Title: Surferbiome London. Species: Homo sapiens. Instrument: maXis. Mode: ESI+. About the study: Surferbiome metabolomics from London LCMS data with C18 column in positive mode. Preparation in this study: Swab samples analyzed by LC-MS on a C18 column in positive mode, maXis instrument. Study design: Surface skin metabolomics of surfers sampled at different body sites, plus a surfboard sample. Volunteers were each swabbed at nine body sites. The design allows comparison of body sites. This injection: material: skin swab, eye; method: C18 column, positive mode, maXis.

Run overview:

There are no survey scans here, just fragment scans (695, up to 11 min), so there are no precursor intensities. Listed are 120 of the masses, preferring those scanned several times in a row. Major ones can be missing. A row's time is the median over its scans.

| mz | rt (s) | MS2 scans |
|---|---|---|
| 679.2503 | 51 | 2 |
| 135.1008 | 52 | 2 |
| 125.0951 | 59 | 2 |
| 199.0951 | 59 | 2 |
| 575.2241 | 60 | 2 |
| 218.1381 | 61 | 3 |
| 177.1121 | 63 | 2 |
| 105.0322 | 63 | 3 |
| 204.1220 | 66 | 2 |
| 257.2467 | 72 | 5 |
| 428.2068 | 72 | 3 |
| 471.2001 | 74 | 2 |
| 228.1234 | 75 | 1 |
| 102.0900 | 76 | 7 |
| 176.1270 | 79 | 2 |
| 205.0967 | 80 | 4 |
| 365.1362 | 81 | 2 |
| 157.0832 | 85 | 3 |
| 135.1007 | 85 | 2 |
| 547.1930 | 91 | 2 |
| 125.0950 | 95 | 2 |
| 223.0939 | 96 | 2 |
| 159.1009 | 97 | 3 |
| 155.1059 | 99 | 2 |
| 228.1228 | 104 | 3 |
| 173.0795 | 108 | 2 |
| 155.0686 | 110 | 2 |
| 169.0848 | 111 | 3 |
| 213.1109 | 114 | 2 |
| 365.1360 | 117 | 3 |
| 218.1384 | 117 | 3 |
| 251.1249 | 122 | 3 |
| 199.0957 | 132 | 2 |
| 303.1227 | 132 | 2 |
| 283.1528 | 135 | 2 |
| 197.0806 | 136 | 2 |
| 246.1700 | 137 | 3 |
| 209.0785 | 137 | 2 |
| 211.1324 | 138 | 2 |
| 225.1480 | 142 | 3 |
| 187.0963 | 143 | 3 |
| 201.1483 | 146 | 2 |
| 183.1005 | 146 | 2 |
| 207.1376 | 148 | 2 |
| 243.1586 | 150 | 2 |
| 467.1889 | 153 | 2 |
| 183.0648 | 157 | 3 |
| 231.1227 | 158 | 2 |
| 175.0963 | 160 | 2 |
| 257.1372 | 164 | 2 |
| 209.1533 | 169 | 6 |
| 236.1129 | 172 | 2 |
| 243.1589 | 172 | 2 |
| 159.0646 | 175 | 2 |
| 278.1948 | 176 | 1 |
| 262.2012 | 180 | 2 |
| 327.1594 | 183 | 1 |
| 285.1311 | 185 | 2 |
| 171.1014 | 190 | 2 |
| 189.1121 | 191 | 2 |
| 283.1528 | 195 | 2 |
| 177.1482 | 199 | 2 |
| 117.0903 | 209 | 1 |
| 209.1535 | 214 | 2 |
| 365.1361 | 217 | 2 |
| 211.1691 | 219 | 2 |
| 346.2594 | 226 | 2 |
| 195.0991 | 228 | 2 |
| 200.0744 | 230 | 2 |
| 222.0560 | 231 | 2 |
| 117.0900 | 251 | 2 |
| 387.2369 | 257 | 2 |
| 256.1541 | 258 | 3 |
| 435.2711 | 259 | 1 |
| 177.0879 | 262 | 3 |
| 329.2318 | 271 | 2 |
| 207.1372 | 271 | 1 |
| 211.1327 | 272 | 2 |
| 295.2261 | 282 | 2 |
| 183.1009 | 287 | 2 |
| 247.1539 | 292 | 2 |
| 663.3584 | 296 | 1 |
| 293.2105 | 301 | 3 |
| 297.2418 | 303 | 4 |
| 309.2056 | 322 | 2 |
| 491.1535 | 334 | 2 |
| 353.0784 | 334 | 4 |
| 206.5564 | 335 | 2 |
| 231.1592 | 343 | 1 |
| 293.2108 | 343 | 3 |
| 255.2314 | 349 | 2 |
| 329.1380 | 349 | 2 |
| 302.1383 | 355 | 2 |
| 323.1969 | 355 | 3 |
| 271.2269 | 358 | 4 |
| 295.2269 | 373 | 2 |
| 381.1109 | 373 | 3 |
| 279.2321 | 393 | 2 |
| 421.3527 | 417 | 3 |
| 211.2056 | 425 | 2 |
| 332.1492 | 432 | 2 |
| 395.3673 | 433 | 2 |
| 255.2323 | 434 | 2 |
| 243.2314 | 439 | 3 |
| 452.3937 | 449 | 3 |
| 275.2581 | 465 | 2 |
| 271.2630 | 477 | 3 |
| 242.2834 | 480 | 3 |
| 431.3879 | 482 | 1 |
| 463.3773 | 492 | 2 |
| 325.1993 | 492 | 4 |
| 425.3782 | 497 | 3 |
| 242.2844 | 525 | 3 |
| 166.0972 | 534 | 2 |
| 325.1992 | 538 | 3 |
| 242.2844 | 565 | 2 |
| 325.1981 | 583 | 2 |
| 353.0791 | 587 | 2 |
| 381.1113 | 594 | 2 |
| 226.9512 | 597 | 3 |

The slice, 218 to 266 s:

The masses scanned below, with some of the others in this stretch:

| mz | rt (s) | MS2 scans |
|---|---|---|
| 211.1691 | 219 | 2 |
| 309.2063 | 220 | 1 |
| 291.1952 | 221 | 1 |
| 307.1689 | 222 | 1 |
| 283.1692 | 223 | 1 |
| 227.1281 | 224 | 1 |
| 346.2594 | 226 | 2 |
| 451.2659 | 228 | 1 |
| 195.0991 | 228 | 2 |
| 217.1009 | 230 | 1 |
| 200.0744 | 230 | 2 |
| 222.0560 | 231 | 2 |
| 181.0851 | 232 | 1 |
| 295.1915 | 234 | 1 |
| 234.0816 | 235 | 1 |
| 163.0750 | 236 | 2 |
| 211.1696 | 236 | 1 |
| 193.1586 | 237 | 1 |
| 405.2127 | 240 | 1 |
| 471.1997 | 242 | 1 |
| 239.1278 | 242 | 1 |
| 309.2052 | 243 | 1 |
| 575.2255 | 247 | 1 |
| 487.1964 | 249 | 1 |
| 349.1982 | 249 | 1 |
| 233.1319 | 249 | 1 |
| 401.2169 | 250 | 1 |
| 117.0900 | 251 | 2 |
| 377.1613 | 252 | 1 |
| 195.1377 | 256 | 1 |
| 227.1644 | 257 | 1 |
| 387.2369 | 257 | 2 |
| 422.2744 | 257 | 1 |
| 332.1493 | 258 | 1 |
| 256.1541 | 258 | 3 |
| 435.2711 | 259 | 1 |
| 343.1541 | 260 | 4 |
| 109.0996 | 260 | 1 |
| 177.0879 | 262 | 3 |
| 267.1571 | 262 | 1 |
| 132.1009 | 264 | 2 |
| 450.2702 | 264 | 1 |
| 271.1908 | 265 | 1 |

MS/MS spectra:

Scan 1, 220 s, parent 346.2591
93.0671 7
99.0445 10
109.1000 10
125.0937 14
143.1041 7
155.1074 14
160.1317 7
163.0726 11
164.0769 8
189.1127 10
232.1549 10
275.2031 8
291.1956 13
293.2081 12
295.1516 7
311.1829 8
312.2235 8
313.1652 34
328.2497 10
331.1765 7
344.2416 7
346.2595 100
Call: Ion formula probably C18H36NO5+. This scan alone may not settle the call.

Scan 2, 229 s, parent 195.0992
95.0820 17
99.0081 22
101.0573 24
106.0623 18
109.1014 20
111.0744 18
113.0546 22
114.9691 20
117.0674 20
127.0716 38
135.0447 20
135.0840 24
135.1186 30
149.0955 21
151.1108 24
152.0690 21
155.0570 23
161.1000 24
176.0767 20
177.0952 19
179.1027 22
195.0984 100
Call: The ion is C9H16NaO3+. Another ion of the same compound would help confirm this.

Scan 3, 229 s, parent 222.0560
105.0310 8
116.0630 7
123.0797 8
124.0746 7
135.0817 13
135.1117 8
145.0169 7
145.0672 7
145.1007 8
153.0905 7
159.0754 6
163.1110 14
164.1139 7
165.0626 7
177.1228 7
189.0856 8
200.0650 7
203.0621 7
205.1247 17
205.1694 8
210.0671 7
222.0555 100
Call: Ion formula probably C9H13NNaO2S+. Another ion of the same compound would help confirm this.

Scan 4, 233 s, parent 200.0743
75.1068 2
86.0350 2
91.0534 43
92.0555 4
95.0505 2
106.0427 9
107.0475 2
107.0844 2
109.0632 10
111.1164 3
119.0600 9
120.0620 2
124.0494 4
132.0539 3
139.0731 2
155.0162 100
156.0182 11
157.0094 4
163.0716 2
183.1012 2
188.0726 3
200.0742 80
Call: The ion is C9H14NO2S+. Likely class: Benzene and substituted derivatives. This scan alone may not settle the call.
Peak assignments:
- 91.0534 C7H7+
- 155.0162 C7H7O2S+ (C2H7N lost)
- 200.0742 C9H14NO2S+ precursor

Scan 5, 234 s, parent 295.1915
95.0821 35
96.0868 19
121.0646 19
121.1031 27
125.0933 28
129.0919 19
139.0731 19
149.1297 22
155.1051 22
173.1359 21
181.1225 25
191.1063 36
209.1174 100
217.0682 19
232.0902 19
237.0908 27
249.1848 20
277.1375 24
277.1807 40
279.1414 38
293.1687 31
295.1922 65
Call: Neutral losses: H2O to 277.1807, CH2O2 to 249.1848. Small ions: 121.0646 C8H9O+.

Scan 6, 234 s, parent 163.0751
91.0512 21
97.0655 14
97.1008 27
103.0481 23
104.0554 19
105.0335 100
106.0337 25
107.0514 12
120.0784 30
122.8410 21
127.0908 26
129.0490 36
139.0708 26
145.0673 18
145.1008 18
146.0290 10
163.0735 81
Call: Ion C10H11O2+, likely [M+H]+ of C10H10O2; structure open.

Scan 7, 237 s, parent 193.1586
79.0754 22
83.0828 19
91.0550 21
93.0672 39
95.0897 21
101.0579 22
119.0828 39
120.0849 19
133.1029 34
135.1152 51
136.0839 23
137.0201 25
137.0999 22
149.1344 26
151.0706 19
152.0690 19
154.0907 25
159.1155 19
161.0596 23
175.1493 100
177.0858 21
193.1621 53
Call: Unassigned.

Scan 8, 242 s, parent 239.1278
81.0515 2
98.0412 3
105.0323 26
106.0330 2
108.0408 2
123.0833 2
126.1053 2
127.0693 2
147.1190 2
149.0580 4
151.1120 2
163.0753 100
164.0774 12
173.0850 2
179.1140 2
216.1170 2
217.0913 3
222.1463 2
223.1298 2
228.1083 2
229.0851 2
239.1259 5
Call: Ion C13H19O4+, likely [M+H]+ of C13H18O4; structure open. Likely class: Benzene and substituted derivatives. This scan alone may not settle the call.
Peak assignments:
- 105.0323 C7H5O+
- 163.0753 C10H11O2+ (C3H8O2 lost)
- 239.1259 C13H19O4+ precursor

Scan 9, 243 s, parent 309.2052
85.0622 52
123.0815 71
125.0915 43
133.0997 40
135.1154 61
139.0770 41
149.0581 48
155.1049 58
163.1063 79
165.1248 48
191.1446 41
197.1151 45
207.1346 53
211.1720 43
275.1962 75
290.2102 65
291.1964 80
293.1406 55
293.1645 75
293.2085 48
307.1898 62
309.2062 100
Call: Ion formula probably C18H29O4+. This scan alone may not settle the call. Some main peaks are unassigned, so the spectrum may be mixed.

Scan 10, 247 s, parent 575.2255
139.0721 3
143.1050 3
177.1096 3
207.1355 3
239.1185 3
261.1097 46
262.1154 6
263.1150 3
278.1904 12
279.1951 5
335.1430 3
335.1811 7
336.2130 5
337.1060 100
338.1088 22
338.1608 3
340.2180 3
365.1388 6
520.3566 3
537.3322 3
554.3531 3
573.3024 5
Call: Ion formula probably C31H36NaO9+.
Peak assignments:
- 335.1811 C17H28NaO5+
- 337.1060 C20H17O5+
- 365.1388 C22H21O5+

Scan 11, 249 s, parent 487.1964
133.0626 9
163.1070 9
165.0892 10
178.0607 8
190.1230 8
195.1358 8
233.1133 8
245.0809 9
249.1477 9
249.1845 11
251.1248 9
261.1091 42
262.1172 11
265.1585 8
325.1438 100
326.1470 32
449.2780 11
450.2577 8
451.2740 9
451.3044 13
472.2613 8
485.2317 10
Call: Neutral losses: C6H10O5 to 325.1438. Small ions: 163.1070 C6H15N2O3+.

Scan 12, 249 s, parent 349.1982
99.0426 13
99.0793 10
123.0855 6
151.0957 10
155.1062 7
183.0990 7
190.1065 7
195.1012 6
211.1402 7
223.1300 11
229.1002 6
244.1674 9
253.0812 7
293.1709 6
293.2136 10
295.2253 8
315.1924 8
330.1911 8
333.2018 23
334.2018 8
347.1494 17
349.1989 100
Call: Ion formula probably C18H30NaO5+. Another ion of the same compound would help confirm this.

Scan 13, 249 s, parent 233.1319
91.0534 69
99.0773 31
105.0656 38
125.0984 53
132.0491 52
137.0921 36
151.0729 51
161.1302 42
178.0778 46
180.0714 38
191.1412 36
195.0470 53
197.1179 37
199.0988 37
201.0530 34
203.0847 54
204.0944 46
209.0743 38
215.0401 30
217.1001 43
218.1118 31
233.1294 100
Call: Ion formula probably C18H17+. This spectrum alone may not be enough to confirm it.

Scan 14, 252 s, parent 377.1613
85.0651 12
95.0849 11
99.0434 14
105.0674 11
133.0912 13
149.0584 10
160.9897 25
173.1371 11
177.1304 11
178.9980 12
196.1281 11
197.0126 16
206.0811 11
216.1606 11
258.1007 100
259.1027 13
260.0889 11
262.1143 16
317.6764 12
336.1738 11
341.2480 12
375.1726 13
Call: Small ions: 95.0849 C7H11+, 85.0651 C5H9O+.

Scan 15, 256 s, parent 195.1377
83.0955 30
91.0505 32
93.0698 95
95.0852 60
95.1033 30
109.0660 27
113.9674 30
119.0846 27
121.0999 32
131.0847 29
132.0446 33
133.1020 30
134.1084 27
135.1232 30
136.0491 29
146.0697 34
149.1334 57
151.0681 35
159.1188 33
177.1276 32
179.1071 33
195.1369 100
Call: The ion is C12H19O2+.

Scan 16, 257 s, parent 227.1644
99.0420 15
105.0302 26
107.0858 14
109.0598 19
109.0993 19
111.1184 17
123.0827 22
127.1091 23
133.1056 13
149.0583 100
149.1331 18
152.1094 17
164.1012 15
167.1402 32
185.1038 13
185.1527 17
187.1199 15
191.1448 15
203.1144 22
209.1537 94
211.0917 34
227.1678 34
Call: Ion formula probably C13H23O3+. Some main peaks are unassigned, so the spectrum may be mixed.

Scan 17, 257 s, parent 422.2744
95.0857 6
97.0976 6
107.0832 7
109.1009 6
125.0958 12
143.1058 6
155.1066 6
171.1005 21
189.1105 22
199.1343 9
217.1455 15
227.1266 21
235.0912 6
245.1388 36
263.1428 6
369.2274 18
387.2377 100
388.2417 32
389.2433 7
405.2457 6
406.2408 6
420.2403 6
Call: Ion formula probably C20H40NO8+.
Peak assignments:
- 95.0857 C7H11+
- 109.1009 C8H13+
- 125.0958 C8H13O+
- 143.1058 C8H15O2+
- 155.1066 C9H15O2+
- 171.1005 C9H15O3+
- 189.1105 C9H17O4+
- 217.1455 C14H19NO+•
- 227.1266 C12H19O4+
- 245.1388 C12H21O5+
- 369.2274 C20H33O6+ (2 H2O + NH3 lost)
- 387.2377 C20H35O7+ (H2O + NH3 lost)
- 405.2457 C20H37O8+ (NH3 lost)
- 406.2408 C19H36NO8+ (CH4 lost)

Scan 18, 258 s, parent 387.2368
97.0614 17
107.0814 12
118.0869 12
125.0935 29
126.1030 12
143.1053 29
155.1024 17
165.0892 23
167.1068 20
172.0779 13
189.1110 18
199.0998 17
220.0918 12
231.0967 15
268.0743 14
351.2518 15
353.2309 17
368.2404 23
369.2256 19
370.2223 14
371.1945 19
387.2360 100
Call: Ion formula probably C20H35O7+. This scan alone may not settle the call. Some main peaks are unassigned, so the spectrum may be mixed.

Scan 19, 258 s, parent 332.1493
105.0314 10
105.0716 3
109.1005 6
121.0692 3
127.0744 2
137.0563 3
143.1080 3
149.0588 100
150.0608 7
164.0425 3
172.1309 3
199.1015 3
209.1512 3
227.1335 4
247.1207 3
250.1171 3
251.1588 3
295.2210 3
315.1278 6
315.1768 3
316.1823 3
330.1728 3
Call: The ion is C18H22NO5+. This scan alone may not settle the call.
Peak assignments:
- 109.1005 C8H13+
- 149.0588 C9H9O2+

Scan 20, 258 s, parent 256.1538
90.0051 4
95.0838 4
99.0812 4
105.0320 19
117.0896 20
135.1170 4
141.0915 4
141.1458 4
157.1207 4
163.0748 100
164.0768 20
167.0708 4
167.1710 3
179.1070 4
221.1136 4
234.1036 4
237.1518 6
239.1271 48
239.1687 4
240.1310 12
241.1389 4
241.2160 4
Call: Ion formula probably C13H22NO4+. This scan alone may not settle the call.
Peak assignments:
- 117.0896 C6H13O2+
- 163.0748 C10H11O2+
- 239.1271 C13H19O4+ (NH3 lost)

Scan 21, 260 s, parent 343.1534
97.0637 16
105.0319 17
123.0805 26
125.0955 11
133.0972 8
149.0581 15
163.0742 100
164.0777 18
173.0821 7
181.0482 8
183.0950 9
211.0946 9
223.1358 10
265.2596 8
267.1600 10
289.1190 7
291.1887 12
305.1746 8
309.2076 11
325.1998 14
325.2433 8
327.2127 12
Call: [M+H]+ of C20H22O5; a weak lead is Di(propylene glycol) dibenzoate, CC(COCC(C)OC(=O)c1ccccc1)OC(=O)c1ccccc1 or something close to it.
Peak assignments:
- 97.0637 C6H9O+
- 123.0805 C8H11O+
- 125.0955 C8H13O+
- 149.0581 C9H9O2+
- 163.0742 C10H11O2+
- 181.0482 C9H9O4+
- 211.0946 C11H15O4+
Candidates for C20H22O5 [M+H]+, with the chance of each:
- 43% Di(propylene glycol) dibenzoate, CC(COCC(C)OC(=O)c1ccccc1)OC(=O)c1ccccc1
- 3% 2-(2-benzoyloxypropoxy)propyl benzoate, CC(COC(=O)c1ccccc1)OCC(C)OC(=O)c1ccccc1
- 54% other

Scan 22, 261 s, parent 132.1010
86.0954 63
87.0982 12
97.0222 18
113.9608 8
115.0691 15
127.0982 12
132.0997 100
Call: Neutral losses: CH2O2 to 86.0954. Small ions: 86.0954 C5H12N+. Possible markers: 86.0954 (leucine or isoleucine immonium).

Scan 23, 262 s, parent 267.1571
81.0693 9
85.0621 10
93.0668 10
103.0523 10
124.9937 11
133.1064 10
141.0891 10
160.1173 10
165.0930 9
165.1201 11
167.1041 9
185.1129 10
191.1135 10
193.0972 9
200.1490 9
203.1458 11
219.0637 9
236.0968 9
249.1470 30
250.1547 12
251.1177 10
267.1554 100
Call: Small ions: 81.0693 C6H9+.

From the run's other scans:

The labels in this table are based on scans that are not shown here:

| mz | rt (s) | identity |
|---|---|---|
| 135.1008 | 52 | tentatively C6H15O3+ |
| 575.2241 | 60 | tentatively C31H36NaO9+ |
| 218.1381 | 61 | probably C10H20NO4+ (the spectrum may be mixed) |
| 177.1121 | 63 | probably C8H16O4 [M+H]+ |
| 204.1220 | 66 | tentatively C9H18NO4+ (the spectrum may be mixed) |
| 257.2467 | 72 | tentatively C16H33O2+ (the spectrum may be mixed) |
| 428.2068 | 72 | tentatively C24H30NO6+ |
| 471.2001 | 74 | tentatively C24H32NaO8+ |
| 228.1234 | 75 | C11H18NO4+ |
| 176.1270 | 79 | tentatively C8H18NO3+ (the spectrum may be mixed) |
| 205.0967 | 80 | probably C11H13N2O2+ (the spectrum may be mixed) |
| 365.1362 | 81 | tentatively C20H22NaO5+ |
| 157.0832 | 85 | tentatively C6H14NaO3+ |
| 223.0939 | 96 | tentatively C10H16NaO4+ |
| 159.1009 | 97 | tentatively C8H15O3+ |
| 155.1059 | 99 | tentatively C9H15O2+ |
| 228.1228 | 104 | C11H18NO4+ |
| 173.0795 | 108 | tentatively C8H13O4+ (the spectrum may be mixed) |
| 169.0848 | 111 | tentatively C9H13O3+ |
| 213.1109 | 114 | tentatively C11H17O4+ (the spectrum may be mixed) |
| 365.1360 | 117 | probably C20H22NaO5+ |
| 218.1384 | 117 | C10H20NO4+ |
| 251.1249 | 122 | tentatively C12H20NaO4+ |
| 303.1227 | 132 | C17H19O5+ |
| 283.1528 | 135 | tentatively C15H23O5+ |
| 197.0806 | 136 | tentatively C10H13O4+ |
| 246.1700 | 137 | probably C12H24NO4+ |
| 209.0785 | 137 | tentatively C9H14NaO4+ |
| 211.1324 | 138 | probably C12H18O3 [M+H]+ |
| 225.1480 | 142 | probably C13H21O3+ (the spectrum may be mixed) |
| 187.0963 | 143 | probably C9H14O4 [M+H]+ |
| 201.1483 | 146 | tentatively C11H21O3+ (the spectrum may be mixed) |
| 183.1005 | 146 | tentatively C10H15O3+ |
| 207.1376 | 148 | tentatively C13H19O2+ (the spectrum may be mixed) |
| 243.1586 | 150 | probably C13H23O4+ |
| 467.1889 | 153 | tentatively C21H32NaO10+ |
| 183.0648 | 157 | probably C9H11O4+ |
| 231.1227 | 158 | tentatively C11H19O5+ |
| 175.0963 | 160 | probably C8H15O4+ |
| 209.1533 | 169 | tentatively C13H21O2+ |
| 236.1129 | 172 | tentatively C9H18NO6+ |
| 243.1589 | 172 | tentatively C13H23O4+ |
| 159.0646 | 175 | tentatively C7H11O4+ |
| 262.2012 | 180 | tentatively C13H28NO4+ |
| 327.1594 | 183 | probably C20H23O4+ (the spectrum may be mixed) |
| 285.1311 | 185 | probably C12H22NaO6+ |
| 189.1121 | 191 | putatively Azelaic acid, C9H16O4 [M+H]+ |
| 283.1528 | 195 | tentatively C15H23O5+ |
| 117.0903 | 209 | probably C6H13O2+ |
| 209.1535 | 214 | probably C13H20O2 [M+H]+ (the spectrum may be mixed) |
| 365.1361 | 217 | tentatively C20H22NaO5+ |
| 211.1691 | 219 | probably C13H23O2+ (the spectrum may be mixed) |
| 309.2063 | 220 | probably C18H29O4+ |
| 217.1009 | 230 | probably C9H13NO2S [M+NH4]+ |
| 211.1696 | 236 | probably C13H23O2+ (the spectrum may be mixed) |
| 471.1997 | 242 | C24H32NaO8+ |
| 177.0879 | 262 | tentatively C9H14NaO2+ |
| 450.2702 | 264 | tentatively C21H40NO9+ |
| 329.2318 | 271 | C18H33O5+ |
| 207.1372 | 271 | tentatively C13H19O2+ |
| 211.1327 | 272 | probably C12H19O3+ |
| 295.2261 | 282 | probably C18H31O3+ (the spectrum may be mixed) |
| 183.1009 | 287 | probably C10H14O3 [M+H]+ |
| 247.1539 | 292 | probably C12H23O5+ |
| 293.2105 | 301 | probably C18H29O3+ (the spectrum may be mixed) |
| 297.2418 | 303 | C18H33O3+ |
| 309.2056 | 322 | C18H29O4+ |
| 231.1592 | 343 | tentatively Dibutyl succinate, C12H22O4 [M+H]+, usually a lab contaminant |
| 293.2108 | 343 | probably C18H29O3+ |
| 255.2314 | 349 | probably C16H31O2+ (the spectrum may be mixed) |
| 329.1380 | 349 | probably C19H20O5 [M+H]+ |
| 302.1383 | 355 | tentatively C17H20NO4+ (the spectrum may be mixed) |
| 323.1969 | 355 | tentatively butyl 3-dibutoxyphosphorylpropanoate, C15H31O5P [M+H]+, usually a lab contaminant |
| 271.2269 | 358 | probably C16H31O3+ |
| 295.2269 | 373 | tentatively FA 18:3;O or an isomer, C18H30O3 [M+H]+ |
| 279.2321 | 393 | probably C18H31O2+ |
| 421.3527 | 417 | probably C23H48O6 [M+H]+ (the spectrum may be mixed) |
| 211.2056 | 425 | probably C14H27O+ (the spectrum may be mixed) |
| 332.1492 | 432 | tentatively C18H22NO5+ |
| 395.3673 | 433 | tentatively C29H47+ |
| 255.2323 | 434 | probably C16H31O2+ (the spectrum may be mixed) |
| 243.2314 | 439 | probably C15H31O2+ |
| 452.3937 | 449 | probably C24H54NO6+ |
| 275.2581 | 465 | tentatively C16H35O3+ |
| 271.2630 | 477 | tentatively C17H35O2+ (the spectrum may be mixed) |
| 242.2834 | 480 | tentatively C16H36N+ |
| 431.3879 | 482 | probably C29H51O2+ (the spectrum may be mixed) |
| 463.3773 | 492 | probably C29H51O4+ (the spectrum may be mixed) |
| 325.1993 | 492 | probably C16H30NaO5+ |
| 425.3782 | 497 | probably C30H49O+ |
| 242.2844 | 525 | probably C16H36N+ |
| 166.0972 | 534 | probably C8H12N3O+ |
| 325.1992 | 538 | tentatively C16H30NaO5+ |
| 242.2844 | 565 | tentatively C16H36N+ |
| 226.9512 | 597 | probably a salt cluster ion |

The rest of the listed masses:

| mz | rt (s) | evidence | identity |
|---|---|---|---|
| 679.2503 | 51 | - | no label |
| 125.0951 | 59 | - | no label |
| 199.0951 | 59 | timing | probably [M+Na]+ of the molecule that gives 177.1121 (C8H16O4) |
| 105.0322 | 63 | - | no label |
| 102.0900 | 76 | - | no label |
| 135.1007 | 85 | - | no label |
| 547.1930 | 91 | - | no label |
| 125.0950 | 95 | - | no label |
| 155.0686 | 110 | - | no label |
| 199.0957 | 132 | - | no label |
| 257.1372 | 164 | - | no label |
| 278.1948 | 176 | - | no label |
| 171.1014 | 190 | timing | probably [M+H-H2O]+ of the molecule that gives 189.1121 (putatively Azelaic acid) |
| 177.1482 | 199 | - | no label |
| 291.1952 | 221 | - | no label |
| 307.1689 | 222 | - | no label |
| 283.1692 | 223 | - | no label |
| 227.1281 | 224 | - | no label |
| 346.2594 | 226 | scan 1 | tentatively C18H36NO5+ |
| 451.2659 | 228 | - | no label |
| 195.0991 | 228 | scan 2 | probably C9H16NaO3+ |
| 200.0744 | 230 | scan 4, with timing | probably [M+H]+ of the molecule that gives 217.1009 (C9H13NO2S) |
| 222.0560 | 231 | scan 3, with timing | probably [M+Na]+ of the molecule that gives 217.1009 (C9H13NO2S) |
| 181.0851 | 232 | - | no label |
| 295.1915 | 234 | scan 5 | no label |
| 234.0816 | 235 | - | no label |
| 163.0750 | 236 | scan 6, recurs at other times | probably C10H10O2 [M+H]+ (perhaps background, or a peak's tail) |
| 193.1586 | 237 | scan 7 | no label |
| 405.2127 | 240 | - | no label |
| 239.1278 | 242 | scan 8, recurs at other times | probably C13H18O4 [M+H]+ (perhaps background, or a peak's tail) |
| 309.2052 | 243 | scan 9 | tentatively C18H29O4+ (the spectrum may be mixed) |
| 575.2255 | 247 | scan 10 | tentatively C31H36NaO9+ |
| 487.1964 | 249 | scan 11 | no label |
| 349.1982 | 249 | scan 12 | tentatively C18H30NaO5+ |
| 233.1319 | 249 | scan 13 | tentatively C18H17+ |
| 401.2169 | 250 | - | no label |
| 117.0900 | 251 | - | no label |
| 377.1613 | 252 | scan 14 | no label |
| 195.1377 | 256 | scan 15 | probably C12H19O2+ |
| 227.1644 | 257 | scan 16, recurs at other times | tentatively C13H23O3+ (the spectrum may be mixed) (perhaps background, or a peak's tail) |
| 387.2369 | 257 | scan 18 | tentatively C20H35O7+ (the spectrum may be mixed) |
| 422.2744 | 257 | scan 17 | tentatively C20H40NO8+ |
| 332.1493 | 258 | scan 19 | probably C18H22NO5+ |
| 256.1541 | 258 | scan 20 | tentatively C13H22NO4+ |
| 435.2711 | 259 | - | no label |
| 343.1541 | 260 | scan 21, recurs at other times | tentatively Di(propylene glycol) dibenzoate or an isomer, C20H22O5 [M+H]+, usually a lab contaminant (perhaps background, or a peak's tail) |
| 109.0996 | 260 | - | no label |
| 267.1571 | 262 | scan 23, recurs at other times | no label (perhaps background, or a peak's tail) |
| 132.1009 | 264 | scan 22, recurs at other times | no label (perhaps background, or a peak's tail) |
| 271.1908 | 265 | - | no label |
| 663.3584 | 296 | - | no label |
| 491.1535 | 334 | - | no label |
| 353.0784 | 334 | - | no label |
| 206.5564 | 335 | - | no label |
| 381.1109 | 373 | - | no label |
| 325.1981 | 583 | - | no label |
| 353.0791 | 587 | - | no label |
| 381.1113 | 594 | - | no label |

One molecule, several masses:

- At 63 s, 2 masses probably come from one molecule, C8H16O4: 177.1121 [M+H]+ and 199.0951 [M+Na]+.
- At 191 s, 2 masses probably come from one molecule, putatively Azelaic acid (C9H16O4): 189.1121 [M+H]+ and 171.1014 [M+H-H2O]+.
- At 230 s, 3 masses probably come from one molecule, C9H13NO2S: 217.1009 [M+NH4]+, 200.0744 [M+H]+ and 222.0560 [M+Na]+.